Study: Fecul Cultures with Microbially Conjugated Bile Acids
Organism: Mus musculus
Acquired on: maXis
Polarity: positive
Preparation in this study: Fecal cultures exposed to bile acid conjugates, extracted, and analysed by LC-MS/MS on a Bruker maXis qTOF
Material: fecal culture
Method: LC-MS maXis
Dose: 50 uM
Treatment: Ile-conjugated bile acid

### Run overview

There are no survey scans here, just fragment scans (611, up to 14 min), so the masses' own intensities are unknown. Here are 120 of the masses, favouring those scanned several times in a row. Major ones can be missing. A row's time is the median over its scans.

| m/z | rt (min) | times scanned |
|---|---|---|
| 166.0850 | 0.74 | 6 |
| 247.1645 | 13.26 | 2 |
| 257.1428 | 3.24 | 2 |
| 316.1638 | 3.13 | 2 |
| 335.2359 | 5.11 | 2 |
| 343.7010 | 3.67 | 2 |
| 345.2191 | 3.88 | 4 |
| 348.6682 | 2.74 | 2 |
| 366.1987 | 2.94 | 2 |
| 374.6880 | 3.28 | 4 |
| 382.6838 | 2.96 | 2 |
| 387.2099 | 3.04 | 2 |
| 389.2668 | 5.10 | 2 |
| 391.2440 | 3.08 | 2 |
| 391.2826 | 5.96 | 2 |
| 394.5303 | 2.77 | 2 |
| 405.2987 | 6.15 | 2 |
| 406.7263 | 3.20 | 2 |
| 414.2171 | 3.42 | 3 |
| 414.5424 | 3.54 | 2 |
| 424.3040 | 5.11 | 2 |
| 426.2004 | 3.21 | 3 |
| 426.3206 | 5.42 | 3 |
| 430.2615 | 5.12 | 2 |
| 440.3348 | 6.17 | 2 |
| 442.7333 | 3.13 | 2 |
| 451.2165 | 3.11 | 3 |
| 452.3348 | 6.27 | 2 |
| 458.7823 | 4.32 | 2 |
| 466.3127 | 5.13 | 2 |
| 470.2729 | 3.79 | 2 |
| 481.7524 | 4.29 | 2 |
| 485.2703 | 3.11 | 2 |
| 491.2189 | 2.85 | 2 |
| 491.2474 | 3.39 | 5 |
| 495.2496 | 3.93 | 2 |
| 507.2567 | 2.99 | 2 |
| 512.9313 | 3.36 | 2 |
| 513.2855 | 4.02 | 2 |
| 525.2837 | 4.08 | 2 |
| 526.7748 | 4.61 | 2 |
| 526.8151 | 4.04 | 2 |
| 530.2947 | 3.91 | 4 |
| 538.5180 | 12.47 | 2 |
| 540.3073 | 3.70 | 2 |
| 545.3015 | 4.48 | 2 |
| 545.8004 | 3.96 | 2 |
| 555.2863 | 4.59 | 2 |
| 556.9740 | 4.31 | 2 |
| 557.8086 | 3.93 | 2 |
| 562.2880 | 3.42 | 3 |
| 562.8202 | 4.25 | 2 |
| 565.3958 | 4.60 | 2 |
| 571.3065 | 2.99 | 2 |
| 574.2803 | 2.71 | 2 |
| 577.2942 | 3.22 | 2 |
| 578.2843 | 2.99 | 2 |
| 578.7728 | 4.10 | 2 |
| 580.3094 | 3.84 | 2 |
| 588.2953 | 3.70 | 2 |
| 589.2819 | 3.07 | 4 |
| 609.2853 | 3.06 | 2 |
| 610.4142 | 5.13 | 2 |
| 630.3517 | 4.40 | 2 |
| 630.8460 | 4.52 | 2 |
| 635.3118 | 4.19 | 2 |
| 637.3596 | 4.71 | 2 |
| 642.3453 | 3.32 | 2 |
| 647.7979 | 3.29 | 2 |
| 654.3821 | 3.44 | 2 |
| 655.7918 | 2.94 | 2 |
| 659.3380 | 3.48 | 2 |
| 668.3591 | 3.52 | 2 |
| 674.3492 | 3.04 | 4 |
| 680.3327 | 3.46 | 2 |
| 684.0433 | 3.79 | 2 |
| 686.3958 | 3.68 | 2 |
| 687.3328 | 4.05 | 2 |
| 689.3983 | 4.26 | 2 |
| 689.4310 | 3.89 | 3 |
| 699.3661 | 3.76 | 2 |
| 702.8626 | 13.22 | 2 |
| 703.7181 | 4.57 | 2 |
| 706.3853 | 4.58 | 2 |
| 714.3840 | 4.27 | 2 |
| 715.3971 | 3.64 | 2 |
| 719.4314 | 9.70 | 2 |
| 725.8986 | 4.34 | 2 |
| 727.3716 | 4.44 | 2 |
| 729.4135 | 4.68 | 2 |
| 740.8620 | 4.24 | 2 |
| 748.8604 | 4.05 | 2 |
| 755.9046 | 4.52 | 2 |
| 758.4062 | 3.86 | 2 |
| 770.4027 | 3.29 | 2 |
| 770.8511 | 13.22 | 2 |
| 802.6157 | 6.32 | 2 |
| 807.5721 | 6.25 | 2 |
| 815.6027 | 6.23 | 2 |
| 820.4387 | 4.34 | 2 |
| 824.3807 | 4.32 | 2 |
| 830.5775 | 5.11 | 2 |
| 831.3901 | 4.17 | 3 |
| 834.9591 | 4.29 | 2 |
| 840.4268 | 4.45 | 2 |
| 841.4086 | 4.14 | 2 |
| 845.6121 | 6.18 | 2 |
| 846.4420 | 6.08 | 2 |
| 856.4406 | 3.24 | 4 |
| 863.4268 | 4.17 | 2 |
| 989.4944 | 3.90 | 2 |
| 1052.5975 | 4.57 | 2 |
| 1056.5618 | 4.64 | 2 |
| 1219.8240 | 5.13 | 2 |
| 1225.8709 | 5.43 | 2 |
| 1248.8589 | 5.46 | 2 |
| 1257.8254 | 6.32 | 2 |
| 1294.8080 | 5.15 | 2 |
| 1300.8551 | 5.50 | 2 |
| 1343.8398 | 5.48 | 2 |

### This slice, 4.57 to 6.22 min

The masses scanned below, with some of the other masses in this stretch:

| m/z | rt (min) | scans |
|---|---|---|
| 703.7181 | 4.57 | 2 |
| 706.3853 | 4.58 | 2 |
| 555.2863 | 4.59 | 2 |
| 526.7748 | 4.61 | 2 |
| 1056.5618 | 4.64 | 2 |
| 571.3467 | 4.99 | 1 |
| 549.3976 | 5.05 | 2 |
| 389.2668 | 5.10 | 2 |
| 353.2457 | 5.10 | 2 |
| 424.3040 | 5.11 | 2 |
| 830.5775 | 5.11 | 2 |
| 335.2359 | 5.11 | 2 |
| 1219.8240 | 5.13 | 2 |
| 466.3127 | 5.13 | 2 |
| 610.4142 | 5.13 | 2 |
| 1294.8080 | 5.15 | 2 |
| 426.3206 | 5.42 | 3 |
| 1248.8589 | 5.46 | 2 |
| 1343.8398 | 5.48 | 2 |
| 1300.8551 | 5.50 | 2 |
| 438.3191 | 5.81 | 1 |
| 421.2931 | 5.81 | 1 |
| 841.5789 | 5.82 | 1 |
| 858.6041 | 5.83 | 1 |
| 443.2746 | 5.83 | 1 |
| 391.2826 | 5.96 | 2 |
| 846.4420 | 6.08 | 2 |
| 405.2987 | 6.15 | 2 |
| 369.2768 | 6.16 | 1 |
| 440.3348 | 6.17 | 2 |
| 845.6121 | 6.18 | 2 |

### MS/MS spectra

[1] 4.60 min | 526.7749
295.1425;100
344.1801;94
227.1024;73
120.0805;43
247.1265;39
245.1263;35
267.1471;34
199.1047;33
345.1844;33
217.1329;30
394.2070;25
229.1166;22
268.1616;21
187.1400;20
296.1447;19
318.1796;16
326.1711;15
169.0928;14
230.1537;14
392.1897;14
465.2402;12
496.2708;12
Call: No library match. No formula scored well.

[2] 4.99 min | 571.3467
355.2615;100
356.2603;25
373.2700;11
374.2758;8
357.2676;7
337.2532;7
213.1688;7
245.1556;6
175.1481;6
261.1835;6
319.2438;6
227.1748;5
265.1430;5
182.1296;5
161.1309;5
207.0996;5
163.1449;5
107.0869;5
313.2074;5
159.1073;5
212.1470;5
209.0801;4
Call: Tentative composition C30H51O10+. This scan alone may not settle the call. Much of the strong signal is not assigned to this ion.

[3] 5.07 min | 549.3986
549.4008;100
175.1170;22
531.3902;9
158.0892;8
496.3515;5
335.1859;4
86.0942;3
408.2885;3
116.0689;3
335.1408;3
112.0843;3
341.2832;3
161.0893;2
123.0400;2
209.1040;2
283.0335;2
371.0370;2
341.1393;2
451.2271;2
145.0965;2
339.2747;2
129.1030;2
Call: Likely Arg-UDCA, CC(CCC(=O)NC(CCCNC(=N)N)C(=O)O)C1CCC2C3C(O)CC4CC(O)CCC4(C)C3CCC12C or a close isomer (C30H52N4O5, [M+H]+). Confidence 0.76. Likely class: Steroids and steroid derivatives.
Annotated peaks: 549.4008 C30H53N4O5+ precursor; 531.3902 C30H51N4O4+; 496.3515 C30H46N3O3+; 408.2885 C27H38NO2+; 341.2832 C24H37O+; 335.1859 C19H27O5+; 175.1170 C6H15N4O2+; 161.0893 C6H13N2O3+; 145.0965 C6H13N2O2+; 129.1030 C6H13N2O+; 123.0400 C2H7N2O4+; 116.0689 C5H10NO2+; 112.0843 C5H10N3+; 86.0942 C5H12N+
Ranked candidates for C30H52N4O5 [M+H]+: 21% Arg-UDCA, CC(CCC(=O)NC(CCCNC(=N)N)C(=O)O)C1CCC2C3C(O)CC4CC(O)CCC4(C)C3CCC12C; 9% Arg-DCA, CC(CCC(=O)NC(CCCNC(=N)N)C(=O)O)C1CCC2C3CCC4CC(O)CCC4(C)C3CC(O)C12C; 70% not listed

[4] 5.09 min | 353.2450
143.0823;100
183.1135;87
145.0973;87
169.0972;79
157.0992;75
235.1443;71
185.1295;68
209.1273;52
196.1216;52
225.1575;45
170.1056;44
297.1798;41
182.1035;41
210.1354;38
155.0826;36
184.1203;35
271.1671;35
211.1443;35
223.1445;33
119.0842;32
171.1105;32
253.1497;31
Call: Ion formula C24H33O2+; adduct and structure open. Much of the strong signal is not assigned to this ion.

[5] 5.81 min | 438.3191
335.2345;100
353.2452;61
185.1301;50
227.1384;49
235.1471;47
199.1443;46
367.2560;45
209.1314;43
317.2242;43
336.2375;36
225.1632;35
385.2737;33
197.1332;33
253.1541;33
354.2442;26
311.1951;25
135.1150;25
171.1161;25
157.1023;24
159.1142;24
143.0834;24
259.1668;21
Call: Tentatively COC(=O)CCC(C)C1CCC2C3C(=O)CC4CC(O)CCC4(C)C3CC(O)C12C (C25H40O5, [M+NH4]+). Confidence 0.52.
Annotated peaks: 385.2737 C25H37O3+; 353.2452 C24H33O2+; 335.2345 C24H31O+; 235.1471 C18H19+; 225.1632 C17H21+; 209.1314 C16H17+; 197.1332 C15H17+; 185.1301 C14H17+; 171.1161 C13H15+; 159.1142 C12H15+; 143.0834 C11H11+; 135.1150 C10H15+
Ranked candidates for C25H40O5 [M+NH4]+: 52% COC(=O)CCC(C)C1CCC2C3C(=O)CC4CC(O)CCC4(C)C3CC(O)C12C; 48% not listed

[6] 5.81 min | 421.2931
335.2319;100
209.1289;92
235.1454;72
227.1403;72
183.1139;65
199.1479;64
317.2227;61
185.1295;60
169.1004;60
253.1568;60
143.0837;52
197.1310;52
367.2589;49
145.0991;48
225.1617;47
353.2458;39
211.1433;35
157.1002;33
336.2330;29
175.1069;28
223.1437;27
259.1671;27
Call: Elutes with scan 5, and together they fit one molecule, C25H40O5, as [M+NH4]+ there and [M+H]+ here. The ion is then C25H41O5+.
Annotated peaks: 367.2589 C25H35O2+; 353.2458 C24H33O2+; 335.2319 C24H31O+; 317.2227 C24H29+; 259.1671 C17H23O2+; 227.1403 C16H19O+; 225.1617 C17H21+; 209.1289 C16H17+; 199.1479 C15H19+; 197.1310 C15H17+; 185.1295 C14H17+; 183.1139 C14H15+; 169.1004 C13H13+; 157.1002 C12H13+; 145.0991 C11H13+; 143.0837 C11H11+
Ranked candidates for C25H40O5 [M+H]+: 52% COC(=O)CCC(C)C1CCC2C3C(=O)CC4CC(O)CCC4(C)C3CC(O)C12C; 48% not listed

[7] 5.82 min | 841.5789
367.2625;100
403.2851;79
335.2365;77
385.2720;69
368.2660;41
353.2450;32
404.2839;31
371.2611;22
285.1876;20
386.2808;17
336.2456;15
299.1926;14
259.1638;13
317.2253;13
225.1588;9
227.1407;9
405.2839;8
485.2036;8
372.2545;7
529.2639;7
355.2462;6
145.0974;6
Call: Appears at about the same time as scan 5, and the two masses fit one molecule, C25H40O5, as [M+NH4]+ there and [2M+H]+ here. So this ion is probably C50H81O10+.
Annotated peaks: 405.2839 C21H41O7+; 403.2851 C25H39O4+; 385.2720 C25H37O3+; 355.2462 C20H35O5+; 353.2450 C24H33O2+; 317.2253 C24H29+; 227.1407 C16H19O+

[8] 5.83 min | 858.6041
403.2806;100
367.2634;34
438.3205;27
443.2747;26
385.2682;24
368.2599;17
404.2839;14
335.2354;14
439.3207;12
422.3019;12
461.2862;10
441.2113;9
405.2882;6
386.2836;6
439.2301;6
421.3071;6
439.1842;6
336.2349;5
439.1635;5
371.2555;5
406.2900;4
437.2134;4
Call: Comes out with scan 5, and together they fit one molecule, C25H40O5, as [M+NH4]+ there and [2M+NH4]+ here. That would make the ion C50H84NO10+.
Annotated peaks: 461.2862 C27H41O6+; 439.2301 C23H35O8+; 439.1842 C29H27O4+; 438.3205 C25H44NO5+; 437.2134 C23H33O8+; 422.3019 C28H40NO2+; 421.3071 C29H41O2+; 403.2806 C25H39O4+; 385.2682 C25H37O3+; 371.2555 C24H35O3+; 368.2599 C17H38NO7+; 336.2349 C16H34NO6+; 335.2354 C24H31O+

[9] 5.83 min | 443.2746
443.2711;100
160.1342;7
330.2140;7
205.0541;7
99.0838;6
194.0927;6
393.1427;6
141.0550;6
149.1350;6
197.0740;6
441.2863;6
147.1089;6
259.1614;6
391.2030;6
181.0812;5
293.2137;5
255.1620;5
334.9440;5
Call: Elutes with scan 5, and together they fit one molecule, C25H40O5, as [M+NH4]+ there and [M+Na]+ here. The ion is then C25H40NaO5+.

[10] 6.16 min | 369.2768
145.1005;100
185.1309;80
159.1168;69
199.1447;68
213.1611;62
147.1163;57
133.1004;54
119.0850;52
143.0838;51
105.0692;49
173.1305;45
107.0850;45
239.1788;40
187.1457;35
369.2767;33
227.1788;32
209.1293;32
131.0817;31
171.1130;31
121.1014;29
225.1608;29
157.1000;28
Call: Ion formula C25H37O2+; adduct and structure open. This scan alone may not settle the call. Confidence 0.98.
Annotated peaks: 369.2767 C25H37O2+ precursor; 239.1788 C18H23+; 227.1788 C17H23+; 225.1608 C17H21+; 213.1611 C16H21+; 209.1293 C16H17+; 199.1447 C15H19+; 187.1457 C14H19+; 185.1309 C14H17+; 173.1305 C13H17+; 159.1168 C12H15+; 157.1000 C12H13+; 147.1163 C11H15+; 145.1005 C11H13+; 143.0838 C11H11+; 133.1004 C10H13+; 121.1014 C9H13+; 119.0850 C9H11+; 107.0850 C8H11+; 105.0692 C8H9+

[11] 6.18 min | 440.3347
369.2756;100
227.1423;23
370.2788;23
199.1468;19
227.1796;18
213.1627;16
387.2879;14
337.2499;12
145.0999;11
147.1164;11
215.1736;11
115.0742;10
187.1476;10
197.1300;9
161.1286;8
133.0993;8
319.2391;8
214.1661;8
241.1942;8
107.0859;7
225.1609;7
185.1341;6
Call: Likely Cholic Acid, Methyl Ester, COC(=O)CCC(C)C1CCC2C3C(O)CC4CC(O)CCC4(C)C3CC(O)C12C or a close isomer (C25H42O5, [M+NH4]+). Confidence 0.84.
Annotated peaks: 387.2879 C25H39O3+; 369.2756 C25H37O2+; 337.2499 C24H33O+; 241.1942 C18H25+; 227.1796 C17H23+; 227.1423 C16H19O+; 225.1609 C17H21+; 213.1627 C16H21+; 199.1468 C15H19+; 197.1300 C15H17+; 187.1476 C14H19+; 147.1164 C11H15+; 145.0999 C11H13+; 133.0993 C10H13+; 115.0742 C6H11O2+; 107.0859 C8H11+
Ranked candidates for C25H42O5 [M+NH4]+: 9% Cholic Acid, Methyl Ester, COC(=O)CCC(C)C1CCC2C3C(O)CC4CC(O)CCC4(C)C3CC(O)C12C; 6% COC(=O)CCC(C)C1CC(O)C2C3C(O)CC4CC(O)CCC4(C)C3CCC12C; 85% not listed

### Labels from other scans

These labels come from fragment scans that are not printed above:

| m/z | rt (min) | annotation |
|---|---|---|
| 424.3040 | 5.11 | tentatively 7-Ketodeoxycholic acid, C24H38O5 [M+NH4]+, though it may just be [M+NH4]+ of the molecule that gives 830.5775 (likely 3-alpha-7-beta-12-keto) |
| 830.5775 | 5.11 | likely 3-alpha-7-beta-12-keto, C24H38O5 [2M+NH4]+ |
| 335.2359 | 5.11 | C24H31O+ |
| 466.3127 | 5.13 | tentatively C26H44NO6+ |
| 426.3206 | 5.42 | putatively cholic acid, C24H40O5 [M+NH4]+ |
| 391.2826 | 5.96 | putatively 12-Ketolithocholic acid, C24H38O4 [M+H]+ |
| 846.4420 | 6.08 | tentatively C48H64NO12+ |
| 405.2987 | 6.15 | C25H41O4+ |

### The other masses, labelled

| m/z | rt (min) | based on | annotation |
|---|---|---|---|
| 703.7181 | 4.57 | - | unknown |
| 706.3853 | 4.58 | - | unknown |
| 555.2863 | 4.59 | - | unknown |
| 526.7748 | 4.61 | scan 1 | unknown |
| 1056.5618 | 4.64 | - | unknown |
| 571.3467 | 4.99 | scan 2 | tentatively C30H51O10+ (the spectrum may be mixed) |
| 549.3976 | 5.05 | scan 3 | likely Arg-UDCA or an isomer, C30H52N4O5 [M+H]+ |
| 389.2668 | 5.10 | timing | probably [M+H-H2O]+ of the molecule that gives 830.5775 (likely 3-alpha-7-beta-12-keto) |
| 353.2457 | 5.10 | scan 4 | probably C24H33O2+ (the spectrum may be mixed) |
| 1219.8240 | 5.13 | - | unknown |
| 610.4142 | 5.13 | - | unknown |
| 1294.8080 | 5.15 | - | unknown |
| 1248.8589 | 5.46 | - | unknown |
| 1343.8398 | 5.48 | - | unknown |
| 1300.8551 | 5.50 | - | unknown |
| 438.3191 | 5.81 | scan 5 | tentatively COC(=O)CCC(C)C1CCC2C3C(=O)CC4CC(O)CCC4(C)C3CC(O)C12C, C25H40O5 [M+NH4]+ |
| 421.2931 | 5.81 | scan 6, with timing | probably [M+H]+ of the molecule that gives 438.3191 (C25H40O5) |
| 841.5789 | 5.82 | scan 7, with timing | probably [2M+H]+ of the molecule that gives 438.3191 (C25H40O5) |
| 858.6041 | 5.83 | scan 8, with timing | probably [2M+NH4]+ of the molecule that gives 438.3191 (C25H40O5) |
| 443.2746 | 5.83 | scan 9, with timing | probably [M+Na]+ of the molecule that gives 438.3191 (C25H40O5) |
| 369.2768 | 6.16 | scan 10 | probably C25H37O2+ |
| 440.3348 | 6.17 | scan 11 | likely Cholic Acid, Methyl Ester or an isomer, C25H42O5 [M+NH4]+ |
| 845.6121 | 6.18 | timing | probably [2M+H]+ of the molecule that gives 440.3348 (likely Cholic Acid, Methyl Ester or an isomer) |

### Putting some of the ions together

- At 5.11 min, 2 masses probably come from one molecule, likely 3-alpha-7-beta-12-keto (C24H38O5): 830.5775 [2M+NH4]+ and 389.2668 [M+H-H2O]+.
- At 5.81 min, 5 masses probably come from one molecule, tentatively COC(=O)CCC(C)C1CCC2C3C(=O)CC4CC(O)CCC4(C)C3CC(O)C12C (C25H40O5): 438.3191 [M+NH4]+, 421.2931 [M+H]+, 443.2746 [M+Na]+, 841.5789 [2M+H]+ and 858.6041 [2M+NH4]+.
- At 6.17 min, 2 masses probably come from one molecule, likely Cholic Acid, Methyl Ester or an isomer (C25H42O5): 440.3348 [M+NH4]+ and 845.6121 [2M+H]+.